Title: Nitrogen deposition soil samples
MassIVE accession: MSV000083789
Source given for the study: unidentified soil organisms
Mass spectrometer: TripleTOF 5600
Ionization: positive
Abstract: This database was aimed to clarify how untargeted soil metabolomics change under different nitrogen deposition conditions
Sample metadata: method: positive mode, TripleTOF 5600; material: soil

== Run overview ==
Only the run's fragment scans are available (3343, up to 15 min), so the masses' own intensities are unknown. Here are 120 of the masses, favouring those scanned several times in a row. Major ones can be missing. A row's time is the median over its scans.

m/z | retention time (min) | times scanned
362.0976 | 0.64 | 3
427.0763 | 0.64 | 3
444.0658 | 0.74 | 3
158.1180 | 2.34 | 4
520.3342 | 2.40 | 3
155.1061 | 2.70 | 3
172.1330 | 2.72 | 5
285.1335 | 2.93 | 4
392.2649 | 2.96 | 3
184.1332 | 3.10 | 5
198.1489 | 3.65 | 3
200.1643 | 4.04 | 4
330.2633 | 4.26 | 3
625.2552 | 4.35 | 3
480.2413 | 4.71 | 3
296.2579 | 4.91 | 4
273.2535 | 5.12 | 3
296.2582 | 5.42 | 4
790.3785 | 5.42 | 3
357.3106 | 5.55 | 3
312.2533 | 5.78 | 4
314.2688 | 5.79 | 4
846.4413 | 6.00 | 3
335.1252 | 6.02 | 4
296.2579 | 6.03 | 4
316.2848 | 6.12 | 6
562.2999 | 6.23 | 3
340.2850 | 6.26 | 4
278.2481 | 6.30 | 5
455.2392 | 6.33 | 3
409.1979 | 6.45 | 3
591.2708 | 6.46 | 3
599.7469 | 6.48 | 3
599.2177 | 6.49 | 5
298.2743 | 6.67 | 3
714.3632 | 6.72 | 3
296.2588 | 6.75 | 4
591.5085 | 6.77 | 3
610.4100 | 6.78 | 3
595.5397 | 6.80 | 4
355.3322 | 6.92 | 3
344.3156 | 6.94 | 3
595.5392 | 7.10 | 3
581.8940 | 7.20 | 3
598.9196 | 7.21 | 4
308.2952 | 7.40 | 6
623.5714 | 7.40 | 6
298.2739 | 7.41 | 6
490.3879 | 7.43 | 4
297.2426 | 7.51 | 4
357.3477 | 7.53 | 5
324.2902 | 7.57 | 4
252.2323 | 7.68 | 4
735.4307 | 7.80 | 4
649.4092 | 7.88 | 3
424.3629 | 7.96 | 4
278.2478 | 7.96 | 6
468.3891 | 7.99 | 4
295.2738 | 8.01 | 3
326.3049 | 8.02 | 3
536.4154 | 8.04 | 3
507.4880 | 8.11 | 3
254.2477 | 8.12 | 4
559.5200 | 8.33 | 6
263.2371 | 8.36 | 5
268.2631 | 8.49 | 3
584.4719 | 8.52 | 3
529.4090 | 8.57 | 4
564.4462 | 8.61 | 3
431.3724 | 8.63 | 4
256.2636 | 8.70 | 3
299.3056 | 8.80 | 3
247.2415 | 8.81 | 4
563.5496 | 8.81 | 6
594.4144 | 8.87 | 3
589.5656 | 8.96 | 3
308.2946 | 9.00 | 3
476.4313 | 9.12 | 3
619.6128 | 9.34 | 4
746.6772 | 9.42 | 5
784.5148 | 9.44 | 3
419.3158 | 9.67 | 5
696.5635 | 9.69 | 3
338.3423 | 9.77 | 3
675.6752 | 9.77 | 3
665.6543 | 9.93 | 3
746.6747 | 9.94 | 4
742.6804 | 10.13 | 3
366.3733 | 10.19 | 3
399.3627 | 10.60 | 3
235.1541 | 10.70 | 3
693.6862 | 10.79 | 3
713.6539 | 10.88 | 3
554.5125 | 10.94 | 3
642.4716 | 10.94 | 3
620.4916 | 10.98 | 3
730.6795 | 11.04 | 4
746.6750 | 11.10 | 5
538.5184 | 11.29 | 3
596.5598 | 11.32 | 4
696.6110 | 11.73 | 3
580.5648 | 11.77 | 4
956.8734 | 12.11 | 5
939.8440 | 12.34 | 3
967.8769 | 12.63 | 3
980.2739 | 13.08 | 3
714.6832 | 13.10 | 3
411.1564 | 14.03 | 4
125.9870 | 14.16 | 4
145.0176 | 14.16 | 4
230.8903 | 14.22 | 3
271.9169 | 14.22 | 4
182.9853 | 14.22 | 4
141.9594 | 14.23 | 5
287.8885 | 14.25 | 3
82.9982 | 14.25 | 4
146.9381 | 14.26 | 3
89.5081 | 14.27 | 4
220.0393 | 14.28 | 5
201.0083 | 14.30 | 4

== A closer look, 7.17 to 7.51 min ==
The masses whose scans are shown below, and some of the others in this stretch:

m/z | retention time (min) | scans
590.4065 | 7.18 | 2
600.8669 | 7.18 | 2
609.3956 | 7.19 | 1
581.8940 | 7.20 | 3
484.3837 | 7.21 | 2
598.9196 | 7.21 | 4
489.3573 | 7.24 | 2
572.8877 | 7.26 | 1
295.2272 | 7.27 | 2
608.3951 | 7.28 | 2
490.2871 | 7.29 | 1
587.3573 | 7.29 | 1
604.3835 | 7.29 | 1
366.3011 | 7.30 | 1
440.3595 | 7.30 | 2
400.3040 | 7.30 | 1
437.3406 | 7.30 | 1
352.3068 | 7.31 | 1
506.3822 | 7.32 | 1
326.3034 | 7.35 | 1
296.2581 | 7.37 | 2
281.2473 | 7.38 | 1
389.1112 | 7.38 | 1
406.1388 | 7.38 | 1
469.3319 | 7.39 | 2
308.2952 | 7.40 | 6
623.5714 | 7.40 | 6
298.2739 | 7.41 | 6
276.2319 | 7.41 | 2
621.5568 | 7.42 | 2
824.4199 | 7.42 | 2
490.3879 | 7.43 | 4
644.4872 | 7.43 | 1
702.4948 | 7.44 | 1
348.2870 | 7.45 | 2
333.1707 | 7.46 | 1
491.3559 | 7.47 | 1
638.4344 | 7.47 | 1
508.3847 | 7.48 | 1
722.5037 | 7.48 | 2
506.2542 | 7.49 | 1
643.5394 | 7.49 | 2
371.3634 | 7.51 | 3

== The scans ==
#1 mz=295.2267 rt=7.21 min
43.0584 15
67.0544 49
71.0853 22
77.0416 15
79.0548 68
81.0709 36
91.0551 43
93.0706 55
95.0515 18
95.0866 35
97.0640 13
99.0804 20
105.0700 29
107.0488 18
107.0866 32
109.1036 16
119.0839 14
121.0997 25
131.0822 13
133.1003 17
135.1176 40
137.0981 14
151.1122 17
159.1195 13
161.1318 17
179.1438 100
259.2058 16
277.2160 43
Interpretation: Likely formula C18H30O3 ([M+H]+, ion C18H31O3+). Estimated probability 0.73.
Fragment ions:
- m/z 67.0544 C5H7+
- m/z 71.0853 C5H11+
- m/z 79.0548 C6H7+
- m/z 81.0709 C6H9+
- m/z 91.0551 C7H7+
- m/z 93.0706 C7H9+
- m/z 95.0866 C7H11+
- m/z 97.0640 C6H9O+
- m/z 99.0804 C6H11O+
- m/z 105.0700 C8H9+
- m/z 107.0488 C7H7O+
- m/z 107.0866 C8H11+
- m/z 133.1003 C10H13+
- m/z 135.1176 C10H15+
- m/z 151.1122 C10H15O+
- m/z 161.1318 C12H17+
- m/z 179.1438 C12H19O+
- m/z 259.2058 C18H27O+ (2 H2O lost)
- m/z 277.2160 C18H29O2+ (H2O lost)

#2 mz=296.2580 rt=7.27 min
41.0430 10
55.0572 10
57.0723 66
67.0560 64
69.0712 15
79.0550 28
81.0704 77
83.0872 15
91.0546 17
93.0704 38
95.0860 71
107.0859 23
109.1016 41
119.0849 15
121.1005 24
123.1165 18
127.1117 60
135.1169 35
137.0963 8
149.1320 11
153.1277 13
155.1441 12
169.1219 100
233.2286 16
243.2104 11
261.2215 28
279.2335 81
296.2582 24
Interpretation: Composition C18H34NO2+; not identified further. Estimated probability 1.00.
Fragment ions:
- m/z 79.0550 C6H7+
- m/z 81.0704 C6H9+
- m/z 91.0546 C7H7+
- m/z 93.0704 C7H9+
- m/z 95.0860 C7H11+
- m/z 107.0859 C8H11+
- m/z 109.1016 C8H13+
- m/z 119.0849 C9H11+
- m/z 121.1005 C9H13+
- m/z 123.1165 C9H15+
- m/z 127.1117 C8H15O+
- m/z 135.1169 C10H15+
- m/z 137.0963 C9H13O+
- m/z 149.1320 C11H17+
- m/z 153.1277 C10H17O+
- m/z 155.1441 C10H19O+
- m/z 169.1219 C10H17O2+
- m/z 243.2104 C18H27+ (2 H2O + NH3 lost)
- m/z 261.2215 C18H29O+ (H2O + NH3 lost)
- m/z 279.2335 C18H31O2+ (NH3 lost)
- m/z 296.2582 precursor

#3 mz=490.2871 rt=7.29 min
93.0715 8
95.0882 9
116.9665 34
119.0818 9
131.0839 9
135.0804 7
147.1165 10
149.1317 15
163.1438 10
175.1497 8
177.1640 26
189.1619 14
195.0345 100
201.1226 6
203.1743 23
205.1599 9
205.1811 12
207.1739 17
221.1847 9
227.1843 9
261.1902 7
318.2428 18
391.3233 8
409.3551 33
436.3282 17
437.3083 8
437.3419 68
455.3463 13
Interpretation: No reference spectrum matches. No formula scored well. Small ions: 163.1438 C7H19N2O2+, 147.1165 C11H15+.

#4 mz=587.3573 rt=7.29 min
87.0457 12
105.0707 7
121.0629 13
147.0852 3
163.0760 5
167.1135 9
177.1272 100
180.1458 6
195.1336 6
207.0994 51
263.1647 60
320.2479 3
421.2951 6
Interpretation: Level 2: C34H50O8 | [M+H]+ | Cc1cc(CCC(=O)OCCOCCOCCOC(=O)CCc2cc(C)c(O)c(C(C)(C)C)c2)cc(C(C)(C)C)c1O.
Fragment ions:
- m/z 163.0760 C10H11O2+
- m/z 177.1272 C12H17O+
- m/z 263.1647 C16H23O3+

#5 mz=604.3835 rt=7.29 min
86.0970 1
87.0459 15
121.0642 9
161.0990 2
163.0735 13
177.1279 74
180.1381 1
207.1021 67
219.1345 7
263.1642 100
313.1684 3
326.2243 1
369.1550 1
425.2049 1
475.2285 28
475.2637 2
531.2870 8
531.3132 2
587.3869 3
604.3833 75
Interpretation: Cc1cc(CCC(=O)OCCOCCOCCOC(=O)CCc2cc(C)c(O)c(C(C)(C)C)c2)cc(C(C)(C)C)c1O or a close isomer (C34H50O8, [M+NH4]+). Estimated probability 0.96. Class: Benzene and substituted derivatives.
Ranked candidates for C34H50O8 [M+NH4]+:
- Cc1cc(CCC(=O)OCCOCCOCCOC(=O)CCc2cc(C)c(O)c(C(C)(C)C)c2)cc(C(C)(C)C)c1O 0.40
- Cc1cc(O)c(C(C)(C)C)cc1CCC(=O)OCCOCCOCCOC(=O)CCc1cc(C(C)(C)C)c(O)cc1C 0.05
- other 0.55
Fragment ions:
- m/z 121.0642 C8H9O+
- m/z 177.1279 C12H17O+
- m/z 207.1021 C12H15O3+
- m/z 263.1642 C16H23O3+
- m/z 604.3833 precursor

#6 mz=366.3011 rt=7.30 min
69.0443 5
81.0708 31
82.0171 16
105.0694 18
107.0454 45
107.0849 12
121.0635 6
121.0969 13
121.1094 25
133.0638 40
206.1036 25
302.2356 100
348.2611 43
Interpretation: Tentative composition C22H40NO3+. Much of the strong signal is not assigned to this ion.

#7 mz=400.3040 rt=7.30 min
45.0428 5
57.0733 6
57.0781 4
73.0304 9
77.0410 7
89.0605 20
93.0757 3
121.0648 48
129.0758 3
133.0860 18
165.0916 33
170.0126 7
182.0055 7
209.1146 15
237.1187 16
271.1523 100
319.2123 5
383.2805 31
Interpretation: Composition C22H42NO5+; not identified further. Estimated probability 0.97. Class: Benzene and substituted derivatives. A better scan would help confirm this.
Fragment ions:
- m/z 121.0648 C8H9O+
- m/z 165.0916 C10H13O2+
- m/z 383.2805 C22H39O5+ (NH3 lost)

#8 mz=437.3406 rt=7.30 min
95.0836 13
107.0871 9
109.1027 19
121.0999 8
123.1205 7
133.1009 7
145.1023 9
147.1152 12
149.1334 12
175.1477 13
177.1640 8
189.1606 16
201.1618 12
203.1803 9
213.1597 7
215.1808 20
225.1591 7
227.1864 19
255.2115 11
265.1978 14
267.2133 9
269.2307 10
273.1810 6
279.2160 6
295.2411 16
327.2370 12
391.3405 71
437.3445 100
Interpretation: Composition C30H45O2+; not identified further. A better scan would help confirm this.

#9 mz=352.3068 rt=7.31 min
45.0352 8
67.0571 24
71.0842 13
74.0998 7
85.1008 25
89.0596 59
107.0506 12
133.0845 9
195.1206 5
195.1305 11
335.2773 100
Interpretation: Tentatively 2-[2-[2-(2-decoxyethoxy)ethoxy]ethoxy]ethanol, CCCCCCCCCCOCCOCCOCCOCCO or a related isomer (C18H38O5, [M+NH4]+). Estimated probability 0.51. Class: Organooxygen compounds. A better scan would help confirm this.
Fragment ions:
- m/z 85.1008 C6H13+
- m/z 335.2773 C18H39O5+ (NH3 lost)

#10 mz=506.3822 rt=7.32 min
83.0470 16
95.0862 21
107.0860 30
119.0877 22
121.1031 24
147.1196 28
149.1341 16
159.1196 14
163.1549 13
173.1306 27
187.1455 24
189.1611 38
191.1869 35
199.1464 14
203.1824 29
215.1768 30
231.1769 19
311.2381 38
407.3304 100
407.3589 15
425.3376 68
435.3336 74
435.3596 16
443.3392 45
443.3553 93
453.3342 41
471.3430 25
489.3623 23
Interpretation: Composition C30H52NO5+; not identified further.

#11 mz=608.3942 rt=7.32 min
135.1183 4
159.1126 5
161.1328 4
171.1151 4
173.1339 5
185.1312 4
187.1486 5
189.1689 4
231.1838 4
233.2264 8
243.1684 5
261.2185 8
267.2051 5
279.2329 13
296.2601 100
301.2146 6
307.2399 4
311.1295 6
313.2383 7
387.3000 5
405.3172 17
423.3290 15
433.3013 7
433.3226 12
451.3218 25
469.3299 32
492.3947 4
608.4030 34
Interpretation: Tentative composition C37H54NO6+. Estimated probability 0.51.
Fragment ions:
- m/z 161.1328 C12H17+
- m/z 187.1486 C14H19+
- m/z 233.2264 C17H29+
- m/z 279.2329 C18H31O2+
- m/z 296.2601 C18H34NO2+
- m/z 301.2146 C20H29O2+
- m/z 311.1295 C19H19O4+
- m/z 313.2383 C18H33O4+
- m/z 405.3172 C29H41O+
- m/z 423.3290 C29H43O2+
- m/z 451.3218 C30H43O3+
- m/z 469.3299 C30H45O4+

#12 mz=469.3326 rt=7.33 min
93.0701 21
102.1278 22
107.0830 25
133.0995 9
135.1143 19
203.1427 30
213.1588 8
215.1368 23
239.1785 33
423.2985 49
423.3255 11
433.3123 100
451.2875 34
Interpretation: Tentative composition C30H45O4+. Estimated probability 0.81.
Fragment ions:
- m/z 93.0701 C7H9+
- m/z 203.1427 C14H19O+
- m/z 239.1785 C18H23+
- m/z 423.3255 C29H43O2+ (CH2O2 lost)
- m/z 433.3123 C30H41O2+ (2 H2O lost)

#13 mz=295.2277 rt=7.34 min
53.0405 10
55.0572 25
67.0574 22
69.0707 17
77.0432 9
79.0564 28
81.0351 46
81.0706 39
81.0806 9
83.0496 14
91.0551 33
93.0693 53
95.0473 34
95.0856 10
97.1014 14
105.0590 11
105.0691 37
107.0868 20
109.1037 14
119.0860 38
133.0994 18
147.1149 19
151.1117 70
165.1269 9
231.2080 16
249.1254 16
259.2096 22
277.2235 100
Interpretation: Composition C18H31O3+; not identified further.

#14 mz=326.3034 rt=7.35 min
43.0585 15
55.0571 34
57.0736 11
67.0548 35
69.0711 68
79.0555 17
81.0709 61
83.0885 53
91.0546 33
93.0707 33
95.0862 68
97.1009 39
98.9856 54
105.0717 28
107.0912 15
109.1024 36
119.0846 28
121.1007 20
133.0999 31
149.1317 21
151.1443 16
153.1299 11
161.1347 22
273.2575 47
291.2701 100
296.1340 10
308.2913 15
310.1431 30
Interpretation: Composition C20H40NO2+; not identified further. Estimated probability 1.00.
Fragment ions:
- m/z 67.0548 C5H7+
- m/z 81.0709 C6H9+
- m/z 91.0546 C7H7+
- m/z 93.0707 C7H9+
- m/z 95.0862 C7H11+
- m/z 97.1009 C7H13+
- m/z 119.0846 C9H11+
- m/z 121.1007 C9H13+
- m/z 149.1317 C11H17+
- m/z 273.2575 C20H33+ (2 H2O + NH3 lost)
- m/z 291.2701 C20H35O+ (H2O + NH3 lost)

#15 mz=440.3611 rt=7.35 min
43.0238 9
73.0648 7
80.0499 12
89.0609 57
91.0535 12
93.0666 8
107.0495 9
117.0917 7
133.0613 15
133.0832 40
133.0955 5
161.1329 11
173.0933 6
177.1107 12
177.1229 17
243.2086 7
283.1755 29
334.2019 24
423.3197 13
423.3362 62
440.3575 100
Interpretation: Tentative composition C22H50NO7+. A better scan would help confirm this.

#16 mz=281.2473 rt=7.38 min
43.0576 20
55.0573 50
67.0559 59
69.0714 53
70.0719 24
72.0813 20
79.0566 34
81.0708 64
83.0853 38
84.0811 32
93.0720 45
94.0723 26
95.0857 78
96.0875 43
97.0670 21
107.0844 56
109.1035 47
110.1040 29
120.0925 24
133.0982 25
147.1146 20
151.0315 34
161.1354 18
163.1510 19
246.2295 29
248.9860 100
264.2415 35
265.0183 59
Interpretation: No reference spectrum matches. No formula scored well. Small ions: 95.0857 C7H11+, 83.0853 C6H11+, 81.0708 C6H9+, 72.0813 C4H10N+.

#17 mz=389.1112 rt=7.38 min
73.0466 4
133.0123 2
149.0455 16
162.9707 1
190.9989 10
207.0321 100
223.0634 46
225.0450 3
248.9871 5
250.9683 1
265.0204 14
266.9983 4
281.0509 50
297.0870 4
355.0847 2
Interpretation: Likely siloxane background ion. Estimated probability 0.95.

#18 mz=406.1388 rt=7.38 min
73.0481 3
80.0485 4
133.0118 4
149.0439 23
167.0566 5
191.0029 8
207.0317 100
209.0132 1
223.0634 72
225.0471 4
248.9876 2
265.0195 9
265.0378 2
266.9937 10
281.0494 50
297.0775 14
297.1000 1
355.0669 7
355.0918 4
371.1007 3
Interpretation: Likely siloxane background ion. Estimated probability 0.95.

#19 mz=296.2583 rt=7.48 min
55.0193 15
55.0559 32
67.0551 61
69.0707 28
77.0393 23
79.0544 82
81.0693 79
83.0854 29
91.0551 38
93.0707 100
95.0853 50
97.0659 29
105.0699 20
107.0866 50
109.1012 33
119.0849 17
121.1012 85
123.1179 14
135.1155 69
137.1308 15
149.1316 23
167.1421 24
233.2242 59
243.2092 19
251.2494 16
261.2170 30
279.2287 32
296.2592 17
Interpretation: Composition C18H34NO2+; not identified further. Estimated probability 0.98.
Fragment ions:
- m/z 67.0551 C5H7+
- m/z 69.0707 C5H9+
- m/z 77.0393 C6H5+
- m/z 79.0544 C6H7+
- m/z 81.0693 C6H9+
- m/z 83.0854 C6H11+
- m/z 91.0551 C7H7+
- m/z 93.0707 C7H9+
- m/z 95.0853 C7H11+
- m/z 97.0659 C6H9O+
- m/z 105.0699 C8H9+
- m/z 107.0866 C8H11+
- m/z 109.1012 C8H13+
- m/z 119.0849 C9H11+
- m/z 121.1012 C9H13+
- m/z 123.1179 C9H15+
- m/z 149.1316 C11H17+
- m/z 167.1421 C11H19O+
- m/z 296.2592 precursor

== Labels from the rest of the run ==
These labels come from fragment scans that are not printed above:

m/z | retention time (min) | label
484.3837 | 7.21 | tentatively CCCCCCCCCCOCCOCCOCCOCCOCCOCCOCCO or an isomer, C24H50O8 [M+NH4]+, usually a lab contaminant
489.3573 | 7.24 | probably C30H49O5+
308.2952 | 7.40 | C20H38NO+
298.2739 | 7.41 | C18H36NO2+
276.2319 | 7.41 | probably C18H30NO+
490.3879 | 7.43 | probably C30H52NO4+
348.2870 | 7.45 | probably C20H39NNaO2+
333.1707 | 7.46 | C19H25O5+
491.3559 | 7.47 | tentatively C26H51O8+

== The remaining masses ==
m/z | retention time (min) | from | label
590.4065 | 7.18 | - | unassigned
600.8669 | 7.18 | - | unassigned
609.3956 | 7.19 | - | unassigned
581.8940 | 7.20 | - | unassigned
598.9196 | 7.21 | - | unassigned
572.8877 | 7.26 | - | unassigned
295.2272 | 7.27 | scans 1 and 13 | probably C18H30O3 [M+H]+
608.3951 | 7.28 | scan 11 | tentatively C37H54NO6+
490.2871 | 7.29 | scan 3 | unassigned
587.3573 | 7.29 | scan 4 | putatively Cc1cc(CCC(=O)OCCOCCOCCOC(=O)CCc2cc(C)c(O)c(C(C)(C)C)c2)cc(C(C)(C)C)c1O, C34H50O8 [M+H]+, usually a lab contaminant
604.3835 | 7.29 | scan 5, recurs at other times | Cc1cc(CCC(=O)OCCOCCOCCOC(=O)CCc2cc(C)c(O)c(C(C)(C)C)c2)cc(C(C)(C)C)c1O or an isomer, C34H50O8 [M+NH4]+, usually a lab contaminant (perhaps background, or a peak's tail)
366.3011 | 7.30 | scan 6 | tentatively C22H40NO3+ (the spectrum may be mixed)
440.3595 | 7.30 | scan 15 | tentatively C22H50NO7+
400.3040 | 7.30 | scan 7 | probably C22H42NO5+
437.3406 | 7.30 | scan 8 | probably C30H45O2+
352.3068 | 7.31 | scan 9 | tentatively 2-[2-[2-(2-decoxyethoxy)ethoxy]ethoxy]ethanol or an isomer, C18H38O5 [M+NH4]+, usually a lab contaminant
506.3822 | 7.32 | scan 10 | probably C30H52NO5+
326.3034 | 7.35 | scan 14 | C20H40NO2+
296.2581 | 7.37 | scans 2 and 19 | C18H34NO2+
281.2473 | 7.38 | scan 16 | unassigned
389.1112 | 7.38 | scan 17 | probably a siloxane background ion
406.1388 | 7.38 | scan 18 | probably a siloxane background ion
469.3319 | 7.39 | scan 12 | tentatively C30H45O4+
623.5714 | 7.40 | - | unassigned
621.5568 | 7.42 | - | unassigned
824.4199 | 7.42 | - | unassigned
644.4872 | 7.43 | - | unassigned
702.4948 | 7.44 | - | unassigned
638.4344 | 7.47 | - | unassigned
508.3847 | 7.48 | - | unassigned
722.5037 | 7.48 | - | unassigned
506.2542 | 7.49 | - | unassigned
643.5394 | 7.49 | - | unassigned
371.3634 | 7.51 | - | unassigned